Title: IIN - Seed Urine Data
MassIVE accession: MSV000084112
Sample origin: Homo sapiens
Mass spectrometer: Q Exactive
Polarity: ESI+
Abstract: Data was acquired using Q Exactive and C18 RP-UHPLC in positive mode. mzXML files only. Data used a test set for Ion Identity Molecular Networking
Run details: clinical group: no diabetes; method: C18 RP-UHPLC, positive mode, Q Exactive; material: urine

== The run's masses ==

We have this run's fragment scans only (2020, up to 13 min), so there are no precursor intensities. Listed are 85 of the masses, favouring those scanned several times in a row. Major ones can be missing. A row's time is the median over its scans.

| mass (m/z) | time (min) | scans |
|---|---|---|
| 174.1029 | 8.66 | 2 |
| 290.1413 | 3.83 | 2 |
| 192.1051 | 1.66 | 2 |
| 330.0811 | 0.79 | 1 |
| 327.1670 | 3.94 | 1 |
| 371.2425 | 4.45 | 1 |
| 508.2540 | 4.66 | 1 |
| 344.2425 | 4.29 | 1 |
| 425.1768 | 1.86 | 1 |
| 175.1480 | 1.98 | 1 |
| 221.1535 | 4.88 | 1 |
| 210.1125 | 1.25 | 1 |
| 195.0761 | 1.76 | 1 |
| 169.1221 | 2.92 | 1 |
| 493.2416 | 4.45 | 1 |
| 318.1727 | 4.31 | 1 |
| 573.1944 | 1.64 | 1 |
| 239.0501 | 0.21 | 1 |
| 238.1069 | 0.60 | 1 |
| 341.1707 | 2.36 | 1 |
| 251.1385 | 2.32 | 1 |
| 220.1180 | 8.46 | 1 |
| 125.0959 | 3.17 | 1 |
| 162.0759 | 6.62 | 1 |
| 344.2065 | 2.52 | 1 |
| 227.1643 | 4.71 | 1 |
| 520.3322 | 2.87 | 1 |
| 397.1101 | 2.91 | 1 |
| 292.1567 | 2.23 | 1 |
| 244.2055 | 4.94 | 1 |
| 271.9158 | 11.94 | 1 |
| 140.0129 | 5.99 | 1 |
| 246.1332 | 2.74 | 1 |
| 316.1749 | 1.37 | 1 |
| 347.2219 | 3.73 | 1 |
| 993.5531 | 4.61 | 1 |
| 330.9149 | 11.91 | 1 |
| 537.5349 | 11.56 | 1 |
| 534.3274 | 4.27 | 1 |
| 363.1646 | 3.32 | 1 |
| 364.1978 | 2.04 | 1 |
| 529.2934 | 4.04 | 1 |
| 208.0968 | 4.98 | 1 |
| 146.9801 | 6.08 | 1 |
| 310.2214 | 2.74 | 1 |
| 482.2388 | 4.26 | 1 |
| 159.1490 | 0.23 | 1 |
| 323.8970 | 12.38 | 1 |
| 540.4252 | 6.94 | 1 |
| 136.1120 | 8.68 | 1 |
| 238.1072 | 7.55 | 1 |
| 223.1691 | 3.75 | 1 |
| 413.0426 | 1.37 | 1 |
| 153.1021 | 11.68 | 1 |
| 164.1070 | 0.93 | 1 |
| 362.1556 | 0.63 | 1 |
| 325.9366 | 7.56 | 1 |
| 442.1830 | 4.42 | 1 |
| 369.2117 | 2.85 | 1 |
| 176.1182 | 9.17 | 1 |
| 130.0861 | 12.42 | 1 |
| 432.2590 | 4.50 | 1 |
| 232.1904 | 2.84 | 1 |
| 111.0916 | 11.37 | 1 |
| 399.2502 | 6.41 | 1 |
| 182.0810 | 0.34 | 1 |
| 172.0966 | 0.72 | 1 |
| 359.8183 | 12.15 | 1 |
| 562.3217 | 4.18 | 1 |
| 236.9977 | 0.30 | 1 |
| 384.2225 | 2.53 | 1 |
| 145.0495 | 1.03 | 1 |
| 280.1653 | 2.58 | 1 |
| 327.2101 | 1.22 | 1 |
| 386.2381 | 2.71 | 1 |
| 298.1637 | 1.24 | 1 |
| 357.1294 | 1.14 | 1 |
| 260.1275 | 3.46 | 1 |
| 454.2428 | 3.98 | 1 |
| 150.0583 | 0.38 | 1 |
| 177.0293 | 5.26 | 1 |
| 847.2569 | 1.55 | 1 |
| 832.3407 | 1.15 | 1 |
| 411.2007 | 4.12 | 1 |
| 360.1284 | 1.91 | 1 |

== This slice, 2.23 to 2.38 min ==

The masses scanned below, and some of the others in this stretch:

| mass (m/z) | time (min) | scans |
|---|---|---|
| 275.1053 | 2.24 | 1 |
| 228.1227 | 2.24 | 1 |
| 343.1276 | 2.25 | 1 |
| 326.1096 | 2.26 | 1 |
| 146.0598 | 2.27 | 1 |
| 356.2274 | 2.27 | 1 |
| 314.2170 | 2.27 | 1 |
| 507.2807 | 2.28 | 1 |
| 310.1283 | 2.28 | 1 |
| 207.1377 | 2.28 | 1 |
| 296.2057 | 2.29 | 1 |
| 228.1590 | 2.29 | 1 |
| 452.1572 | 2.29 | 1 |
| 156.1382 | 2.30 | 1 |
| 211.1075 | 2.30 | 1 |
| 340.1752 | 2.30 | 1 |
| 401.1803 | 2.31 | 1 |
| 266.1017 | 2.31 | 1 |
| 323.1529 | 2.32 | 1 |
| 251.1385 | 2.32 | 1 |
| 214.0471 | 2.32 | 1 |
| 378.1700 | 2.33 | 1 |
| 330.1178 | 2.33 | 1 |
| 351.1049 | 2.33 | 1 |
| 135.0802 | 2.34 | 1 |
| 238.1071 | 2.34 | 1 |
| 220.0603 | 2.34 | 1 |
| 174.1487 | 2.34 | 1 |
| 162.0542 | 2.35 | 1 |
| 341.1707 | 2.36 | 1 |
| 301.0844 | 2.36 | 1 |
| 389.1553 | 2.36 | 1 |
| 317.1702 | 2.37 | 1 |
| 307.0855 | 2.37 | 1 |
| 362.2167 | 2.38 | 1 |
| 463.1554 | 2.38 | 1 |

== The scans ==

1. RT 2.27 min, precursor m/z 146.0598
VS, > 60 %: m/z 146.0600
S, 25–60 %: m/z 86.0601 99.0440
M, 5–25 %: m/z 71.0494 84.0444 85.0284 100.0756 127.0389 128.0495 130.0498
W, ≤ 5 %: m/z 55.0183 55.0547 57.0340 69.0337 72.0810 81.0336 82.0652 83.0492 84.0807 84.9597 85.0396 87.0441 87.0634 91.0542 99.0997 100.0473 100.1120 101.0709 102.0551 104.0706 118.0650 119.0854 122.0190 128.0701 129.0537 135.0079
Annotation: The ion is C9H8NO+.

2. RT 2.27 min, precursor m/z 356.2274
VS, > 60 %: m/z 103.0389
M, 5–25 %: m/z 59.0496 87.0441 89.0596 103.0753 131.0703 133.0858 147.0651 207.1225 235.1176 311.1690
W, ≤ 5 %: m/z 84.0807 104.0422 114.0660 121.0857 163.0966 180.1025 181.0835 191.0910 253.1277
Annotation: C15H34NO8+; most likely C15H30O8 as [M+NH4]+. No structure assigned.
Fragment ions:
- 59.0496 C3H7O+
- 87.0441 C4H7O2+
- 89.0596 C4H9O2+
- 103.0389 C4H7O3+
- 103.0753 C5H11O2+
- 121.0857 C5H13O3+
- 131.0703 C6H11O3+
- 133.0858 C6H13O3+
- 147.0651 C6H11O4+
- 207.1225 C9H19O5+
- 311.1690 C13H27O8+ (C2H7N lost)

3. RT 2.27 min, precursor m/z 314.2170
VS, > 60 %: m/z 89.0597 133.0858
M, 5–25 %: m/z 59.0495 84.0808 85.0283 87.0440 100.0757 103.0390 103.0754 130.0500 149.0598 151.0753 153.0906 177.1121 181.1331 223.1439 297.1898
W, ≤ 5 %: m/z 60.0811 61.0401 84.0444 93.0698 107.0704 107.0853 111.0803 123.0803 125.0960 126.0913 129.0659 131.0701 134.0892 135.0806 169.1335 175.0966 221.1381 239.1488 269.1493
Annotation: C13H32NO7+; most likely C13H28O7 as [M+NH4]+. No structure assigned.
Fragment ions:
- 59.0495 C3H7O+
- 85.0283 C4H5O2+
- 87.0440 C4H7O2+
- 89.0597 C4H9O2+
- 103.0390 C4H7O3+
- 103.0754 C5H11O2+
- 107.0853 C8H11+
- 133.0858 C6H13O3+
- 149.0598 C9H9O2+
- 151.0753 C9H11O2+
- 153.0906 C9H13O2+
- 297.1898 C13H29O7+ (NH3 lost)

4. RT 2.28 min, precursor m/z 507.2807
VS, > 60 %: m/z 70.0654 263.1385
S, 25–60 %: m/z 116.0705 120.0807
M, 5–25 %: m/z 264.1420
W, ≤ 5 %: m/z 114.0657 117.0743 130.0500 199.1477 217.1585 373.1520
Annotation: Fragments with one fitting formula: 120.0807 C8H10N+, 116.0705 C5H10NO2+, 70.0654 C4H8N+. Ranked ion formulas (unconfirmed): C25H39N4O7+, score 0.11. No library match.

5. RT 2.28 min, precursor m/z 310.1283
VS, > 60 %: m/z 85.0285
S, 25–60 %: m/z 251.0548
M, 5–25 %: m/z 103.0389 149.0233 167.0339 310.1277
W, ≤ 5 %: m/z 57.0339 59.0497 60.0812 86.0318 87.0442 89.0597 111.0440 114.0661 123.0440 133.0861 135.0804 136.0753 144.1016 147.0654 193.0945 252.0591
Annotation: The ion is C15H20NO6+.
Fragment ions:
- 85.0285 C4H5O2+
- 103.0389 C4H7O3+
- 149.0233 C8H5O3+
- 167.0339 C8H7O4+
- 251.0548 C12H11O6+ (C3H9N lost)
- 310.1277 precursor

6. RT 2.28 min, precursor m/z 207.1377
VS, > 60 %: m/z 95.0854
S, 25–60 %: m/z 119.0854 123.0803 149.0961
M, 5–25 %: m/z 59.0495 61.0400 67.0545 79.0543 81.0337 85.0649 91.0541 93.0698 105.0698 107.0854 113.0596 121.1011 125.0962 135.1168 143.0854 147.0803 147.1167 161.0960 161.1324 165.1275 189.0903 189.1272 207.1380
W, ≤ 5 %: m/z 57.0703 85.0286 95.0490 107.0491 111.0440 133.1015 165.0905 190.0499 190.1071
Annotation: The ion is C13H19O2+.
Fragment ions:
- 59.0495 C3H7O+
- 67.0545 C5H7+
- 79.0543 C6H7+
- 81.0337 C5H5O+
- 85.0649 C5H9O+
- 91.0541 C7H7+
- 93.0698 C7H9+
- 95.0490 C6H7O+
- 95.0854 C7H11+
- 105.0698 C8H9+
- 107.0854 C8H11+
- 113.0596 C6H9O2+ (C7H10 lost)
- 119.0854 C9H11+ (C4H8O2 lost)
- 121.1011 C9H13+ (C4H6O2 lost)
- 123.0803 C8H11O+ (C5H8O lost)
- 125.0962 C8H13O+ (C5H6O lost)
- 133.1015 C10H13+ (C3H6O2 lost)
- 135.1168 C10H15+ (C3H4O2 lost)
- 143.0854 C11H11+
- 147.0803 C10H11O+ (C3H8O lost)
- 147.1167 C11H15+ (C2H4O2 lost)
- 149.0961 C10H13O+ (C3H6O lost)
- 161.0960 C11H13O+ (C2H6O lost)
- 161.1324 C12H17+ (CH2O2 lost)
- 165.0905 C10H13O2+ (C3H6 lost)
- 165.1275 C11H17O+ (C2H2O lost)
- 189.1272 C13H17O+ (H2O lost)
- 207.1380 precursor

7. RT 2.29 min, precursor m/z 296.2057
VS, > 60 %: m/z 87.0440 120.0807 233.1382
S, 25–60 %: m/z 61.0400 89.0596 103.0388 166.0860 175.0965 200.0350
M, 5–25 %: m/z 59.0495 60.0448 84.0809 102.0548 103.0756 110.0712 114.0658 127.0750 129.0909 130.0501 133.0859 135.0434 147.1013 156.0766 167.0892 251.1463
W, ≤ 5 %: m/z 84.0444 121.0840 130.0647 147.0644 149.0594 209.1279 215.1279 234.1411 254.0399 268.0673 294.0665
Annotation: Best ion formula, uncertain: C13H30NO6+. Another ion of the same compound would help confirm this.
Fragment ions:
- 59.0495 C3H7O+
- 60.0448 C2H6NO+
- 84.0444 C4H6NO+
- 84.0809 C5H10N+
- 87.0440 C4H7O2+
- 89.0596 C4H9O2+
- 102.0548 C4H8NO2+
- 103.0388 C4H7O3+
- 103.0756 C5H11O2+
- 120.0807 C8H10N+
- 127.0750 C7H11O2+
- 129.0909 C7H13O2+
- 130.0501 C5H8NO3+
- 130.0647 C9H8N+
- 133.0859 C6H13O3+
- 135.0434 C8H7O2+
- 147.1013 C7H15O3+
- 215.1279 C11H19O4+
- 233.1382 C11H21O5+

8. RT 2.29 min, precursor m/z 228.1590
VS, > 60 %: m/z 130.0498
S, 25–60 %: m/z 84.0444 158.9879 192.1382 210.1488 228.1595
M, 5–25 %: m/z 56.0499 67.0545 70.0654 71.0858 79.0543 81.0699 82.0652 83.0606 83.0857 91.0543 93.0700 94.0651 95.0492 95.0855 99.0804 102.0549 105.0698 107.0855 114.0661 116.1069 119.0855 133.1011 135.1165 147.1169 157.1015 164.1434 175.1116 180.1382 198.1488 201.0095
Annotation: The ion is C12H22NO3+.
Fragment ions:
- 56.0499 C3H6N+
- 67.0545 C5H7+
- 70.0654 C4H8N+
- 71.0858 C5H11+
- 79.0543 C6H7+
- 81.0699 C6H9+
- 82.0652 C5H8N+
- 83.0857 C6H11+
- 84.0444 C4H6NO+
- 91.0543 C7H7+
- 93.0700 C7H9+
- 94.0651 C6H8N+
- 95.0492 C6H7O+
- 95.0855 C7H11+
- 99.0804 C6H11O+
- 102.0549 C4H8NO2+
- 105.0698 C8H9+
- 107.0855 C8H11+
- 116.1069 C6H14NO+
- 119.0855 C9H11+
- 130.0498 C5H8NO3+ (C7H14 lost)
- 133.1011 C10H13+
- 135.1165 C10H15+ (C2H7NO3 lost)
- 147.1169 C11H15+
- 157.1015 C12H13+
- 164.1434 C11H18N+ (CH2O2 + H2O lost)
- 175.1116 C12H15O+ (2 H2O + NH3 lost)
- 180.1382 C11H18NO+ (CH4O2 lost)
- 192.1382 C12H18NO+ (2 H2O lost)
- 198.1488 C11H20NO2+ (CH2O lost)
- 210.1488 C12H20NO2+ (H2O lost)
- 228.1595 precursor

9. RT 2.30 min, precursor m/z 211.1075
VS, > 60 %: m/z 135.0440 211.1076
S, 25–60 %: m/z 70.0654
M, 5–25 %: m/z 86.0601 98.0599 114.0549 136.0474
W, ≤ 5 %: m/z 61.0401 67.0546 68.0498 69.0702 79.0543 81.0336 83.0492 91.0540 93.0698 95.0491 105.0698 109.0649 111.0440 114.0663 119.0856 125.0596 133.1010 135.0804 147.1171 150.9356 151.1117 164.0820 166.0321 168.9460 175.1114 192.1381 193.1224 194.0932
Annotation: C10H15N2O3+; most likely C10H14N2O3 as [M+H]+. No structure assigned.
Fragment ions:
- 70.0654 C4H8N+
- 86.0601 C4H8NO+
- 98.0599 C5H8NO+
- 114.0549 C5H8NO2+ (C5H7NO lost)
- 135.0440 C8H7O2+ (C2H8N2O lost)
- 211.1076 precursor
Possible structures for C10H14N2O3 [M+H]+ (probability):
- 0.35 Cyclic-Pro-hyp, O=C1C2CC(O)CN2C(=O)C2CCCN12
- 0.65 something else

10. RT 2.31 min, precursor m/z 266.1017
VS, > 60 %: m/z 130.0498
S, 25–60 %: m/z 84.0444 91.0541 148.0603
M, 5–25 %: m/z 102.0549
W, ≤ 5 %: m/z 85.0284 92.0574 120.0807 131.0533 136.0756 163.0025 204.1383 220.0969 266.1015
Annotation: Putatively N-Phenylacetylglutamic acid (C13H15NO5, [M+H]+): O=C(O)CCC(NC(=O)Cc1ccccc1)C(=O)O Stereochemistry is not determined.
Fragment ions:
- 84.0444 C4H6NO+
- 85.0284 C4H5O2+
- 91.0541 C7H7+ benzyl/tropylium
- 102.0549 C4H8NO2+
- 130.0498 C5H8NO3+
- 148.0603 C5H10NO4+ from *NC(CCC(=O)O)C(=O)O
- 220.0969 C12H14NO3+ (CH2O2 lost)
- 266.1015 precursor

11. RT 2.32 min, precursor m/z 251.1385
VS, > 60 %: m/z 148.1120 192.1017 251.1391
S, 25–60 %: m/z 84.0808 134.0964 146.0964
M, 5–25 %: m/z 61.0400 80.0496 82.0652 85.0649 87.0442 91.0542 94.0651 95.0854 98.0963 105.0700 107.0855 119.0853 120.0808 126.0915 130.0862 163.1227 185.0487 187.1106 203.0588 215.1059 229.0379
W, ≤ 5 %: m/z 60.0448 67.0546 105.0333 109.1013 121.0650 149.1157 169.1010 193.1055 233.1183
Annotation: The ion is C13H19N2O3+.
Fragment ions:
- 60.0448 C2H6NO+
- 67.0546 C5H7+
- 80.0496 C5H6N+
- 82.0652 C5H8N+
- 84.0808 C5H10N+
- 85.0649 C5H9O+
- 87.0442 C4H7O2+
- 91.0542 C7H7+
- 94.0651 C6H8N+
- 95.0854 C7H11+
- 98.0963 C6H12N+
- 105.0333 C7H5O+
- 105.0700 C8H9+
- 107.0855 C8H11+
- 109.1013 C8H13+
- 119.0853 C9H11+
- 120.0808 C8H10N+
- 121.0650 C8H9O+
- 126.0915 C7H12NO+
- 130.0862 C6H12NO2+
- 134.0964 C9H12N+
- 146.0964 C10H12N+
- 148.1120 C10H14N+
- 163.1227 C10H15N2+ (C3H4O3 lost)
- 192.1017 C11H14NO2+ (C2H5NO lost)
- 251.1391 precursor

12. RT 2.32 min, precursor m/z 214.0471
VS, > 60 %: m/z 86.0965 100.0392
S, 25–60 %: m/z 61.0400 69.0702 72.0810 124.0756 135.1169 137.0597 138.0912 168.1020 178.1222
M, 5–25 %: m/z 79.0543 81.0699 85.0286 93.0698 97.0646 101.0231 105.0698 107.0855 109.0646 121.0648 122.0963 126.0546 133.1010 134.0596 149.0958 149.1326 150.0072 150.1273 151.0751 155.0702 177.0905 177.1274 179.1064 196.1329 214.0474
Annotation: Best ion formula, uncertain: C10H9NNaO3+. Another ion of the same compound would help confirm this. Some main peaks are unassigned, so the spectrum may be mixed.

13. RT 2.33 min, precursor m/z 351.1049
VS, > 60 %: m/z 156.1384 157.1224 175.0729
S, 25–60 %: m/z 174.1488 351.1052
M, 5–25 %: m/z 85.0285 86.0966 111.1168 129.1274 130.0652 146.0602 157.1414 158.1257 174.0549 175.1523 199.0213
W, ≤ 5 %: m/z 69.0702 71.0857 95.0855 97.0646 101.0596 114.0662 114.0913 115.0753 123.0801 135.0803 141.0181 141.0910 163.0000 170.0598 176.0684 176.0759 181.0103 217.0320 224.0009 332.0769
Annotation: Losses from the precursor: C6H8O6 to 175.0729. Fragments with one fitting formula: 174.1488 C9H20NO2+, 157.1224 C9H17O2+, 130.0652 C9H8N+, 129.1274 C8H17O+, 111.1168 C8H15+, 86.0966 C5H12N+, 85.0285 C4H5O2+. No confident formula. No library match.

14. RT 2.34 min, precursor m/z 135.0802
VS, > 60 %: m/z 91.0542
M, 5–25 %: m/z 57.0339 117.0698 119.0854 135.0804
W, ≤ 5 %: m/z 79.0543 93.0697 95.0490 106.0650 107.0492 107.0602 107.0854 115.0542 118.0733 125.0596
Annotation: The ion is C9H11O+.
Fragment ions:
- 57.0339 C3H5O+ (C6H6 lost)
- 91.0542 C7H7+ (C2H4O lost)
- 117.0698 C9H9+ (H2O lost)
- 135.0804 precursor

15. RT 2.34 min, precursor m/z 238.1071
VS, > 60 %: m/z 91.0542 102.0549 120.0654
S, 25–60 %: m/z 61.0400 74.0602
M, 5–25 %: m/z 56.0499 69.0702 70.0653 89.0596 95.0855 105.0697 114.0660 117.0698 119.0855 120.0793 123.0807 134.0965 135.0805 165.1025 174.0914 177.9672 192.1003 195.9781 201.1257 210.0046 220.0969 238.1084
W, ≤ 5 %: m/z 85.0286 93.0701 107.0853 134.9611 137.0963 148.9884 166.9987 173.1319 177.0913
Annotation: [M+H]+ of C12H15NO4; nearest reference CC(O)C(NC(=O)Cc1ccccc1)C(=O)O, or a close isomer.
Fragment ions:
- 56.0499 C3H6N+
- 74.0602 C3H8NO+
- 91.0542 C7H7+
- 102.0549 C4H8NO2+
- 120.0654 C4H10NO3+
- 174.0914 C11H12NO+ (CH2O2 + H2O lost)
- 220.0969 C12H14NO3+ (H2O lost)
- 238.1084 precursor

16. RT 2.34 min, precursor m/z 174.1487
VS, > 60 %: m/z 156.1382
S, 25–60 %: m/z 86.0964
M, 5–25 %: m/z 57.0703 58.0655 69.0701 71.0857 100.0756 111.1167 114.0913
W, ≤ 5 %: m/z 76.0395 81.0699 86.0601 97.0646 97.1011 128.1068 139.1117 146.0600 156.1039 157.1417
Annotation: The ion is C9H20NO2+.
Fragment ions:
- 57.0703 C4H9+
- 58.0655 C3H8N+
- 69.0701 C5H9+
- 71.0857 C5H11+
- 86.0964 C5H12N+ (C4H8O2 lost)
- 97.1011 C7H13+ (C2H7NO2 lost)
- 100.0756 C5H10NO+ (C4H10O lost)
- 111.1167 C8H15+ (CH5NO2 lost)
- 114.0913 C6H12NO+ (C3H8O lost)
- 156.1382 C9H18NO+ (H2O lost)

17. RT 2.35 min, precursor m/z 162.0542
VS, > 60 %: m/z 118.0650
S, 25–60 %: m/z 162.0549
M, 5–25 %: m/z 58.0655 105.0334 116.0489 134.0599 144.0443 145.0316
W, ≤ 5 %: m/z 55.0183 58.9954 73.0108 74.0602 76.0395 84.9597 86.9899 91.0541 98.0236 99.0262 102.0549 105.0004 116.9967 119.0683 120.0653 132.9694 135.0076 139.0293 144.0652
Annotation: The ion is C9H8NO2+. Likely class: Indoles and derivatives.
Fragment ions:
- 91.0541 C7H7+ (C2HNO2 lost)
- 105.0334 C7H5O+ (C2H3NO lost)
- 116.0489 C8H6N+ (CH2O2 lost)
- 118.0650 C8H8N+ (CO2 lost)
- 134.0599 C8H8NO+ (CO lost)
- 144.0443 C9H6NO+ (H2O lost)
- 162.0549 precursor

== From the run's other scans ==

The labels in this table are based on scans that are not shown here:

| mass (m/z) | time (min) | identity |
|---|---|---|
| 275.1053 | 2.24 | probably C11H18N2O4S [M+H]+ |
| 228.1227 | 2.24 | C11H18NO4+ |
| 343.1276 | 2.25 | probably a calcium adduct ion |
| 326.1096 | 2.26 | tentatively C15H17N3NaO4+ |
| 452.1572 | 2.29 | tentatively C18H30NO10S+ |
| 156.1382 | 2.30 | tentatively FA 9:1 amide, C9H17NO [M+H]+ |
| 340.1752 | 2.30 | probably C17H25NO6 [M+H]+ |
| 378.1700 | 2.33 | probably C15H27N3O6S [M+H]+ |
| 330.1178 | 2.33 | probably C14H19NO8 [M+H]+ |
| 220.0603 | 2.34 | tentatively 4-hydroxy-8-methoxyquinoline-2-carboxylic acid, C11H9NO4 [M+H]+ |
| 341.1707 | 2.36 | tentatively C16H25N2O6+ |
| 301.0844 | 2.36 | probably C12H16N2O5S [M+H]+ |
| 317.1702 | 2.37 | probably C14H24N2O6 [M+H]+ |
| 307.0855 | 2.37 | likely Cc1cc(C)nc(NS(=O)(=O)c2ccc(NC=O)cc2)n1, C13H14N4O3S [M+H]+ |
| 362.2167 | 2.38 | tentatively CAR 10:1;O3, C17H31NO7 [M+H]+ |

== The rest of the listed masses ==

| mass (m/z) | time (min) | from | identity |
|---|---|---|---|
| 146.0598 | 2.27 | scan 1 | probably C9H8NO+ |
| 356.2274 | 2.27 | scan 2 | probably C15H30O8 [M+NH4]+ |
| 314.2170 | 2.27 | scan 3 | probably C13H28O7 [M+NH4]+ |
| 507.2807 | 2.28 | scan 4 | unknown |
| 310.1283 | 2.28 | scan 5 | C15H20NO6+ |
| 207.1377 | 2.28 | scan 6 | C13H19O2+ |
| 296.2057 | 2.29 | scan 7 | tentatively C13H30NO6+ |
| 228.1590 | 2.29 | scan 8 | C12H22NO3+ |
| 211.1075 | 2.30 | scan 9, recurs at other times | probably C10H14N2O3 [M+H]+ (perhaps background, or a peak's tail) |
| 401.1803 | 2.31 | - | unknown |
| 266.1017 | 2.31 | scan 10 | putatively N-Phenylacetylglutamic acid, C13H15NO5 [M+H]+ |
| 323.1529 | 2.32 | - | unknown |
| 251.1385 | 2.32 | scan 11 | C13H19N2O3+ |
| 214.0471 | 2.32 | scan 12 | tentatively C10H9NNaO3+ (the spectrum may be mixed) |
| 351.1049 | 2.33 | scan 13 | unknown |
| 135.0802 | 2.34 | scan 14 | C9H11O+ |
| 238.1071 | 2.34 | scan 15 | tentatively CC(O)C(NC(=O)Cc1ccccc1)C(=O)O or an isomer, C12H15NO4 [M+H]+ |
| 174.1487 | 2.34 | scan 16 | C9H20NO2+ |
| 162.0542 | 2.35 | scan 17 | C9H8NO2+ |
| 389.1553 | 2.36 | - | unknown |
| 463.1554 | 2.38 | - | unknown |